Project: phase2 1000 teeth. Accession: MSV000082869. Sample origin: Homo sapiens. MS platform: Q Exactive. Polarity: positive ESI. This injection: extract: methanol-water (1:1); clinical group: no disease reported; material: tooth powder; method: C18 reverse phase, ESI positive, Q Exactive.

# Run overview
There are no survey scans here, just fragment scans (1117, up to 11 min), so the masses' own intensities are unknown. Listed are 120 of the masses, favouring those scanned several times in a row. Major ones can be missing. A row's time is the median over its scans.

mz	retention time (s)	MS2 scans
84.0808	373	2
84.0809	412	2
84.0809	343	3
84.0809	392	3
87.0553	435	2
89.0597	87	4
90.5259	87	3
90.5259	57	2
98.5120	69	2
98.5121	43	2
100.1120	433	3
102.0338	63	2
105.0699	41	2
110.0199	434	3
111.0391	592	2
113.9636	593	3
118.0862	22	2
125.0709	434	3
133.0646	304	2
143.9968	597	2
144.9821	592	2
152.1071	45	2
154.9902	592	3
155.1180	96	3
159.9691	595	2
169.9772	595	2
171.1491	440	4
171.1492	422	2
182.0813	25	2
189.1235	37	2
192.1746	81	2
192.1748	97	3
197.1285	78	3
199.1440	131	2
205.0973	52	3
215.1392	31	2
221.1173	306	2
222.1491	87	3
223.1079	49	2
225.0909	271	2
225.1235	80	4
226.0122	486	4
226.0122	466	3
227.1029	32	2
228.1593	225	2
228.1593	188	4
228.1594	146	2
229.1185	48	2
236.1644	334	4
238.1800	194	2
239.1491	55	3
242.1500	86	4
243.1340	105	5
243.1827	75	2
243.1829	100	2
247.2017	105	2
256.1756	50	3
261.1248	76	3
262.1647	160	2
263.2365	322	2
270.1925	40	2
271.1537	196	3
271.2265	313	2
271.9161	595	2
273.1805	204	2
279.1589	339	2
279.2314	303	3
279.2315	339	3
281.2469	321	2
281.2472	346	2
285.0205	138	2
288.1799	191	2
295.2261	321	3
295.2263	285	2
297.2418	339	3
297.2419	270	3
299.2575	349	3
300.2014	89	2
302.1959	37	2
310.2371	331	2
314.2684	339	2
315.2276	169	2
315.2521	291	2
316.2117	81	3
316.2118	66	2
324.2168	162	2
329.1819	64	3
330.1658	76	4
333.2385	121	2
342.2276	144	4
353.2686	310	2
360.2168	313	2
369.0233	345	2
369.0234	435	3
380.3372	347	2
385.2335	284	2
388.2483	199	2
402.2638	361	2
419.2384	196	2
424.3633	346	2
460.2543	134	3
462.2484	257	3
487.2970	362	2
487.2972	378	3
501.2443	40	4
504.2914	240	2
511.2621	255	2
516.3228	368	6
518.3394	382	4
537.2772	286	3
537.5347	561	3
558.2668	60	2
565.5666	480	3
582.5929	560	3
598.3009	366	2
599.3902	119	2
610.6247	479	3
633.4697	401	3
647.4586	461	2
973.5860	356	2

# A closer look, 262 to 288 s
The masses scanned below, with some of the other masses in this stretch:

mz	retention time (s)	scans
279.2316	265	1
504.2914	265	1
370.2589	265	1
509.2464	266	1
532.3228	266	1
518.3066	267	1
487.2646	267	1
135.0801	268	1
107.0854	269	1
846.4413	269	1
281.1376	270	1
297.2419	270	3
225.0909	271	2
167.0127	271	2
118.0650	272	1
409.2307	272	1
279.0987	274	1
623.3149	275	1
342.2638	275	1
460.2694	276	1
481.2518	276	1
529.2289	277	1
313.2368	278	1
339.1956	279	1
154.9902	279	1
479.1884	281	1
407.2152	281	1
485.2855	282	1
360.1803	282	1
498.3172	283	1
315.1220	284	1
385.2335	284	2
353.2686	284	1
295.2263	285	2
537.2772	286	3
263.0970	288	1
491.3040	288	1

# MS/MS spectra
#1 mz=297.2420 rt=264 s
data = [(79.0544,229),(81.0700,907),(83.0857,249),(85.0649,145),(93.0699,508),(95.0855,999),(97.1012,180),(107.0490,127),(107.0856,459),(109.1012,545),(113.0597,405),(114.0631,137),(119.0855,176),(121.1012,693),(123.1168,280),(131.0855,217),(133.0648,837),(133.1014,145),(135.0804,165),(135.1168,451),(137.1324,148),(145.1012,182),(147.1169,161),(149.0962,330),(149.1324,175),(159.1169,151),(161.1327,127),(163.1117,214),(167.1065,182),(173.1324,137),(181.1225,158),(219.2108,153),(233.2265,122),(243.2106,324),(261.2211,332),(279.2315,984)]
Likely the lipid FA 18:2;O (C18H32O3, [M+H]+). A better scan would help confirm this. Estimated probability 0.77.
Annotated peaks: 79.0544 C6H7+; 81.0700 C6H9+; 83.0857 C6H11+; 85.0649 C5H9O+; 93.0699 C7H9+; 95.0855 C7H11+; 97.1012 C7H13+; 107.0490 C7H7O+; 107.0856 C8H11+ loss of C10H22O3; 109.1012 C8H13+ loss of C10H20O3; 113.0597 C6H9O2+ loss of C12H24O; 119.0855 C9H11+; 121.1012 C9H13+ loss of C9H20O3; 123.1168 C9H15+ loss of C9H18O3; 131.0855 C10H11+; 133.0648 C9H9O+; 133.1014 C10H13+; 135.0804 C9H11O+; 135.1168 C10H15+ loss of C8H18O3; 137.1324 C10H17+ loss of C8H16O3; 145.1012 C11H13+; 147.1169 C11H15+; 149.0962 C10H13O+; 149.1324 C11H17+ loss of C7H16O3; 159.1169 C12H15+; 161.1327 C12H17+; 163.1117 C11H15O+; 167.1065 C10H15O2+ loss of C8H18O; 181.1225 C11H17O2+ loss of C7H16O; 219.2108 C16H27+ loss of C2H6O3; 233.2265 C17H29+ loss of CH2O2 + H2O; 243.2106 C18H27+ loss of 3 H2O; 261.2211 C18H29O+ loss of 2 H2O; 279.2315 C18H31O2+ loss of H2O

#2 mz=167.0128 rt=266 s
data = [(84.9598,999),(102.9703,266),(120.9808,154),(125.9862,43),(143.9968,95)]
Reads as inorganic or metal-containing ion. Estimated probability 0.80.

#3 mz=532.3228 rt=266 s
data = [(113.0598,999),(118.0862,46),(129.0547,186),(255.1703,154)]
Tentative composition C25H46N3O9+. Estimated probability 0.51.
Annotated peaks: 113.0598 C6H9O2+; 118.0862 C5H12NO2+; 129.0547 C6H9O3+; 255.1703 C13H23N2O3+

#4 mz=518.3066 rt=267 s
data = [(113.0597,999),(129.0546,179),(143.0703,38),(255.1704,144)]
C24H44N3O9+; most likely C24H40N2O9 as [M+NH4]+. No structure assigned. Estimated probability 0.86.
Annotated peaks: 113.0597 C6H9O2+; 129.0546 C6H9O3+; 255.1704 C13H23N2O3+

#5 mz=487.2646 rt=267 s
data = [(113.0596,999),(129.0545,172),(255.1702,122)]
Composition C23H39N2O9+; not identified further. Estimated probability 0.99.
Annotated peaks: 113.0596 C6H9O2+; 129.0545 C6H9O3+; 255.1702 C13H23N2O3+

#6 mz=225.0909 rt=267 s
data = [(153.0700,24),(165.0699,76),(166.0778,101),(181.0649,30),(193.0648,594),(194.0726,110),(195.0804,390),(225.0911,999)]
Composition C15H13O2+; not identified further. Estimated probability 1.00.
Annotated peaks: 165.0699 C13H9+ loss of C2H4O2; 166.0778 C13H10+•; 181.0649 C13H9O+ loss of C2H4O; 193.0648 C14H9O+ loss of CH4O; 194.0726 C14H10O+•; 195.0804 C14H11O+ loss of CH2O; 225.0911 precursor

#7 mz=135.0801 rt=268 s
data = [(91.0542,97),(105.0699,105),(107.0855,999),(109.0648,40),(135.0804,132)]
Composition C9H11O+; not identified further. Estimated probability 1.00.
Annotated peaks: 91.0542 C7H7+ loss of C2H4O; 105.0699 C8H9+ loss of CH2O; 107.0855 C8H11+ loss of CO; 135.0804 precursor

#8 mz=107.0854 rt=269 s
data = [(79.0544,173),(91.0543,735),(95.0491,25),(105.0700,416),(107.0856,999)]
Composition C8H11+; not identified further. Estimated probability 1.00.
Chance of each structure for C8H12O [M+H-H2O]+: 2,5-dimethylcyclohexa-2,4-dien-1-ol, CC1=CC=C(C)C(O)C1 7%; 1,5-dimethylcyclohexa-2,4-dien-1-ol, CC1=CC=CC(C)(O)C1 6%; 1,4-dimethylcyclohexa-2,4-dien-1-ol, CC1=CCC(C)(O)C=C1 5%; not listed 82%
Annotated peaks: 79.0544 C6H7+ loss of C2H4; 91.0543 C7H7+ loss of CH4; 107.0856 precursor

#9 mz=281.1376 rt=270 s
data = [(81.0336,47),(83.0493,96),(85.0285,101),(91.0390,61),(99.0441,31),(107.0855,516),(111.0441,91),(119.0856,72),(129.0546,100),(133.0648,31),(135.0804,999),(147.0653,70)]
Composition C15H21O5+; not identified further. Estimated probability 0.99.
Chance of each structure for C15H22O6 [M+H-H2O]+: Cc1ccc(C2OC(CO)C(O)C(C(O)CO)O2)cc1C 9%; Cc1ccc(C2OCC(O)C(C(O)C(O)CO)O2)c(C)c1 5%; not listed 86%
Annotated peaks: 81.0336 C5H5O+; 83.0493 C5H7O+ loss of C10H14O4; 85.0285 C4H5O2+ loss of C11H16O3; 91.0390 C3H7O3+ loss of C12H14O2; 107.0855 C8H11+ loss of C7H10O5; 111.0441 C6H7O2+ loss of C9H14O3; 119.0856 C9H11+ loss of C6H10O5; 129.0546 C6H9O3+ loss of C9H12O2; 135.0804 C9H11O+ loss of C6H10O4; 147.0653 C6H11O4+ loss of C9H10O

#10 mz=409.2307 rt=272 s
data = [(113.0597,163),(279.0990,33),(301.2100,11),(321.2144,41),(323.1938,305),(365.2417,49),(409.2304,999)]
C19H34N2NaO6+; most likely C19H34N2O6 as [M+Na]+. No structure assigned. Estimated probability 0.95. Class: Carboxylic acids and derivatives.
Annotated peaks: 113.0597 C6H9O2+; 321.2144 C16H30N2NaO3+ loss of C3H4O3; 323.1938 C15H28N2NaO4+ loss of C4H6O2; 365.2417 C18H34N2NaO4+ loss of CO2; 409.2304 precursor

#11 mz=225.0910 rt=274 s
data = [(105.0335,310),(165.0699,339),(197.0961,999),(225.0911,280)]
Tentatively methyl 2-hydroxy-2,2-diphenylacetate, COC(=O)C(O)(c1ccccc1)c1ccccc1 (C15H14O3, [M+H-H2O]+). Estimated probability 0.69.
Chance of each structure for C15H14O3 [M+H-H2O]+: methyl 2-hydroxy-2,2-diphenylacetate, COC(=O)C(O)(c1ccccc1)c1ccccc1 69%; not listed 31%
Annotated peaks: 105.0335 C7H5O+ loss of C8H8O; 165.0699 C13H9+ loss of C2H4O2; 197.0961 C14H13O+ loss of CO; 225.0911 precursor

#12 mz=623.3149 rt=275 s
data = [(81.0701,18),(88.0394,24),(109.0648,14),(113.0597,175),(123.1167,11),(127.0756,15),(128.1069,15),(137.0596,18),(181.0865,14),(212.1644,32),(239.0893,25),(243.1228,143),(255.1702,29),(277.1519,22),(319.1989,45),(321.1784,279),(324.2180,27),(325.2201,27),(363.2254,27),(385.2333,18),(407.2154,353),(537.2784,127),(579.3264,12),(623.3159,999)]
By mass alone: 113.0597 C6H9O2+, 88.0394 C3H6NO2+, 81.0701 C6H9+.

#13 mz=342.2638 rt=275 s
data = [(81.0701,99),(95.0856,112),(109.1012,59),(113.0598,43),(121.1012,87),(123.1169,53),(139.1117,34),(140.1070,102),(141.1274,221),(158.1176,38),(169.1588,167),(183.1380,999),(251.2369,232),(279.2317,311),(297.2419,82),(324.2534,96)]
Composition C19H36NO4+; not identified further. Estimated probability 1.00.
Annotated peaks: 81.0701 C6H9+; 95.0856 C7H11+; 109.1012 C8H13+; 113.0598 C6H9O2+; 121.1012 C9H13+; 123.1169 C9H15+; 140.1070 C8H14NO+; 141.1274 C9H17O+; 169.1588 C11H21O+ loss of C8H15NO3; 183.1380 C11H19O2+ loss of C8H17NO2; 251.2369 C17H31O+ loss of C2H5NO3; 279.2317 C18H31O2+ loss of CH5NO2; 297.2419 C18H33O3+ loss of CH3NO; 324.2534 C19H34NO3+ loss of H2O

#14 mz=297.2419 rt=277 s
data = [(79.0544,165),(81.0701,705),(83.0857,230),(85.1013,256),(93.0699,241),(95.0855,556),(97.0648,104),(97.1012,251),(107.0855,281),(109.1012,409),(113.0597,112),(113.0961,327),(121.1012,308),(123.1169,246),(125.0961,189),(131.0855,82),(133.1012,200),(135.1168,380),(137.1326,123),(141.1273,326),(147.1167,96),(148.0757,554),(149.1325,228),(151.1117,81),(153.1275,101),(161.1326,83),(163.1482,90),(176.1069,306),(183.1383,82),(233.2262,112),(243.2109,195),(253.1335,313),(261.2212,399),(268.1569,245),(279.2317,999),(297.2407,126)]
Composition C18H33O3+; not identified further. Estimated probability 0.93.
Annotated peaks: 79.0544 C6H7+; 81.0701 C6H9+; 83.0857 C6H11+; 85.1013 C6H13+; 93.0699 C7H9+; 95.0855 C7H11+; 97.0648 C6H9O+; 97.1012 C7H13+; 107.0855 C8H11+ loss of C10H22O3; 109.1012 C8H13+ loss of C10H20O3; 113.0597 C6H9O2+ loss of C12H24O; 113.0961 C7H13O+ loss of C11H20O2; 121.1012 C9H13+ loss of C9H20O3; 123.1169 C9H15+ loss of C9H18O3; 125.0961 C8H13O+ loss of C10H20O2; 131.0855 C10H11+; 133.1012 C10H13+; 135.1168 C10H15+ loss of C8H18O3; 137.1326 C10H17+ loss of C8H16O3; 141.1273 C9H17O+ loss of C9H16O2; 147.1167 C11H15+; 149.1325 C11H17+ loss of C7H16O3; 151.1117 C10H15O+ loss of C8H18O2; 153.1275 C10H17O+ loss of C8H16O2; 161.1326 C12H17+; 163.1482 C12H19+ loss of C6H14O3; 183.1383 C11H19O2+ loss of C7H14O; 233.2262 C17H29+ loss of CH2O2 + H2O; 243.2109 C18H27+ loss of 3 H2O; 261.2212 C18H29O+ loss of 2 H2O; 279.2317 C18H31O2+ loss of H2O; 297.2407 precursor

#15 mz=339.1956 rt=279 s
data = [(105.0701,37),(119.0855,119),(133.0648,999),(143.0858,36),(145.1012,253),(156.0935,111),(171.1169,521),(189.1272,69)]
Composition C22H27O3+; not identified further. Estimated probability 1.00.
Annotated peaks: 119.0855 C9H11+; 133.0648 C9H9O+; 145.1012 C11H13+ loss of C11H14O3; 156.0935 C12H12+•; 171.1169 C13H15+ loss of C9H12O3; 189.1272 C13H17O+ loss of C9H10O2

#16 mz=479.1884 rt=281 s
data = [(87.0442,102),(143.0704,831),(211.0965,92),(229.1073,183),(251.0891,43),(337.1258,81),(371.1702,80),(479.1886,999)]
C22H32NaO10+; most likely C22H32O10 as [M+Na]+. No structure assigned. Estimated probability 0.99.
Chance of each structure for C22H32O10 [M+Na]+: C=C(C)C(=O)OCC(O)COC(=O)C1CCCCC1C(=O)OCC(O)COC(=O)C(=C)C 8%; C=C(C)C(=O)OCC(O)COC(=O)C1CCC(C(=O)OCC(O)COC(=O)C(=C)C)CC1 4%; C=C(C)C(=O)OCC(O)COC(=O)C(=C)CC(C)(C)C(=O)OCC(O)COC(=O)C(=C)C 3%; not listed 85%
Annotated peaks: 87.0442 C4H7O2+; 143.0704 C7H11O3+; 211.0965 C11H15O4+; 229.1073 C11H17O5+; 251.0891 C11H16NaO5+; 337.1258 C15H22NaO7+ loss of C7H10O3; 371.1702 C18H27O8+ loss of C4H5NaO2; 479.1886 precursor

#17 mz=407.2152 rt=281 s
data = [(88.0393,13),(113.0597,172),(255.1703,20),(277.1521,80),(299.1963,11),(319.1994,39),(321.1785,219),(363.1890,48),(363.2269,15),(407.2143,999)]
C19H32N2NaO6+; most likely C19H32N2O6 as [M+Na]+. No structure assigned. Estimated probability 0.96. Class: Carboxylic acids and derivatives.
Chance of each structure for C19H32N2O6 [M+Na]+: C=C(C)C(=O)OCCOC(=O)NC1CC(C)(C)CC(C)(CNC(=O)OC)C1 19%; C=C(C)C(=O)OCCOC(=O)NCC1(C)CC(NC(=O)OC)CC(C)(C)C1 (in silico) 12%; not listed 69%
Annotated peaks: 88.0393 C3H6NO2+; 113.0597 C6H9O2+; 255.1703 C13H23N2O3+ loss of C6H9NaO3; 277.1521 C13H22N2NaO3+ loss of C6H10O3; 299.1963 C15H27N2O4+ loss of C4H5NaO2; 319.1994 C16H28N2NaO3+ loss of C3H4O3; 321.1785 C15H26N2NaO4+ loss of C4H6O2; 363.1890 C17H28N2NaO5+ loss of C2H4O; 363.2269 C18H32N2NaO4+ loss of CO2; 407.2143 precursor

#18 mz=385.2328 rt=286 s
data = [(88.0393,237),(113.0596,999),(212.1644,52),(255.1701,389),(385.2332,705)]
Comes out with scan 17, and together they fit one molecule, C19H32N2O6, as [M+Na]+ there and [M+H]+ here. Tentatively C=C(C)C(=O)OCCOC(=O)NC1CC(C)(C)CC(C)(CNC(=O)OC)C1 or a related isomer (C19H32N2O6, [M+H]+). Estimated probability 0.51.
Chance of each structure for C19H32N2O6 [M+H]+: C=C(C)C(=O)OCCOC(=O)NC1CC(C)(C)CC(C)(CNC(=O)OC)C1 41%; C=C(C)C(=O)OCCOC(=O)NCC1(C)CC(NC(=O)OC)CC(C)(C)C1 (in silico) 8%; not listed 51%
Annotated peaks: 88.0393 C3H6NO2+; 113.0596 C6H9O2+; 212.1644 C12H22NO2+ loss of C7H11NO4; 255.1701 C13H23N2O3+ loss of C6H10O3; 385.2332 precursor

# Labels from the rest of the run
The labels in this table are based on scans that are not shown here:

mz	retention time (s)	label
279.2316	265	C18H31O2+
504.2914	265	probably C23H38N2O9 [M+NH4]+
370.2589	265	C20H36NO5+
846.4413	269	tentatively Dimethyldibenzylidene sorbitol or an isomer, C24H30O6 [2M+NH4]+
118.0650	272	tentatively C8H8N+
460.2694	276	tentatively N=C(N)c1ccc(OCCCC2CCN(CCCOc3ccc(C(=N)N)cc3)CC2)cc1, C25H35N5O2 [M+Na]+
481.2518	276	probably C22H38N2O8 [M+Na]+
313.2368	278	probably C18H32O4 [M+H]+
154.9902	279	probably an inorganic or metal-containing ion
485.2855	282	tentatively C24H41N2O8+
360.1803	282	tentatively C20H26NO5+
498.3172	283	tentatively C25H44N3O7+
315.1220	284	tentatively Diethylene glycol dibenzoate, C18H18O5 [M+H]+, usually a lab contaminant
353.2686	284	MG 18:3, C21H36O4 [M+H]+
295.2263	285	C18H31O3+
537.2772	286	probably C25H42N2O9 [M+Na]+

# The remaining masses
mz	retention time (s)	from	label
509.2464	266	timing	probably [M+Na]+ of the molecule that gives 504.2914 (C23H38N2O9)
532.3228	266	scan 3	tentatively C25H46N3O9+
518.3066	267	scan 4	probably C24H40N2O9 [M+NH4]+
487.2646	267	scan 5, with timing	probably [M+H]+ of the molecule that gives 504.2914 (C23H38N2O9)
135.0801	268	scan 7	C9H11O+
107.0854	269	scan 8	C8H11+
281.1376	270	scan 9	C15H21O5+
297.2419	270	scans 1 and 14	likely FA 18:2;O, C18H32O3 [M+H]+
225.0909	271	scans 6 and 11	tentatively methyl 2-hydroxy-2,2-diphenylacetate, C15H14O3 [M+H-H2O]+
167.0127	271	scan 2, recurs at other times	probably an inorganic or metal-containing ion (perhaps background, or a peak's tail)
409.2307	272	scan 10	probably C19H34N2O6 [M+Na]+
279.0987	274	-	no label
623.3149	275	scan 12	no label
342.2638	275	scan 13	C19H36NO4+
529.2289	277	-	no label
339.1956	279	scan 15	C22H27O3+
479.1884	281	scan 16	probably C22H32O10 [M+Na]+
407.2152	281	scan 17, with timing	probably [M+Na]+ of the molecule that gives 385.2335 (C19H32N2O6), usually a lab contaminant
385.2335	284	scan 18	tentatively C=C(C)C(=O)OCCOC(=O)NC1CC(C)(C)CC(C)(CNC(=O)OC)C1 or an isomer, C19H32N2O6 [M+H]+, usually a lab contaminant
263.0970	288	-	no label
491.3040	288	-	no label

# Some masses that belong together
- At 265 s, 3 masses probably come from one molecule, C23H38N2O9: 504.2914 [M+NH4]+, 487.2646 [M+H]+ and 509.2464 [M+Na]+.
- At 284 s, 2 masses probably come from one molecule, tentatively C=C(C)C(=O)OCCOC(=O)NC1CC(C)(C)CC(C)(CNC(=O)OC)C1 or an isomer (C19H32N2O6), usually a lab contaminant: 385.2335 [M+H]+ and 407.2152 [M+Na]+.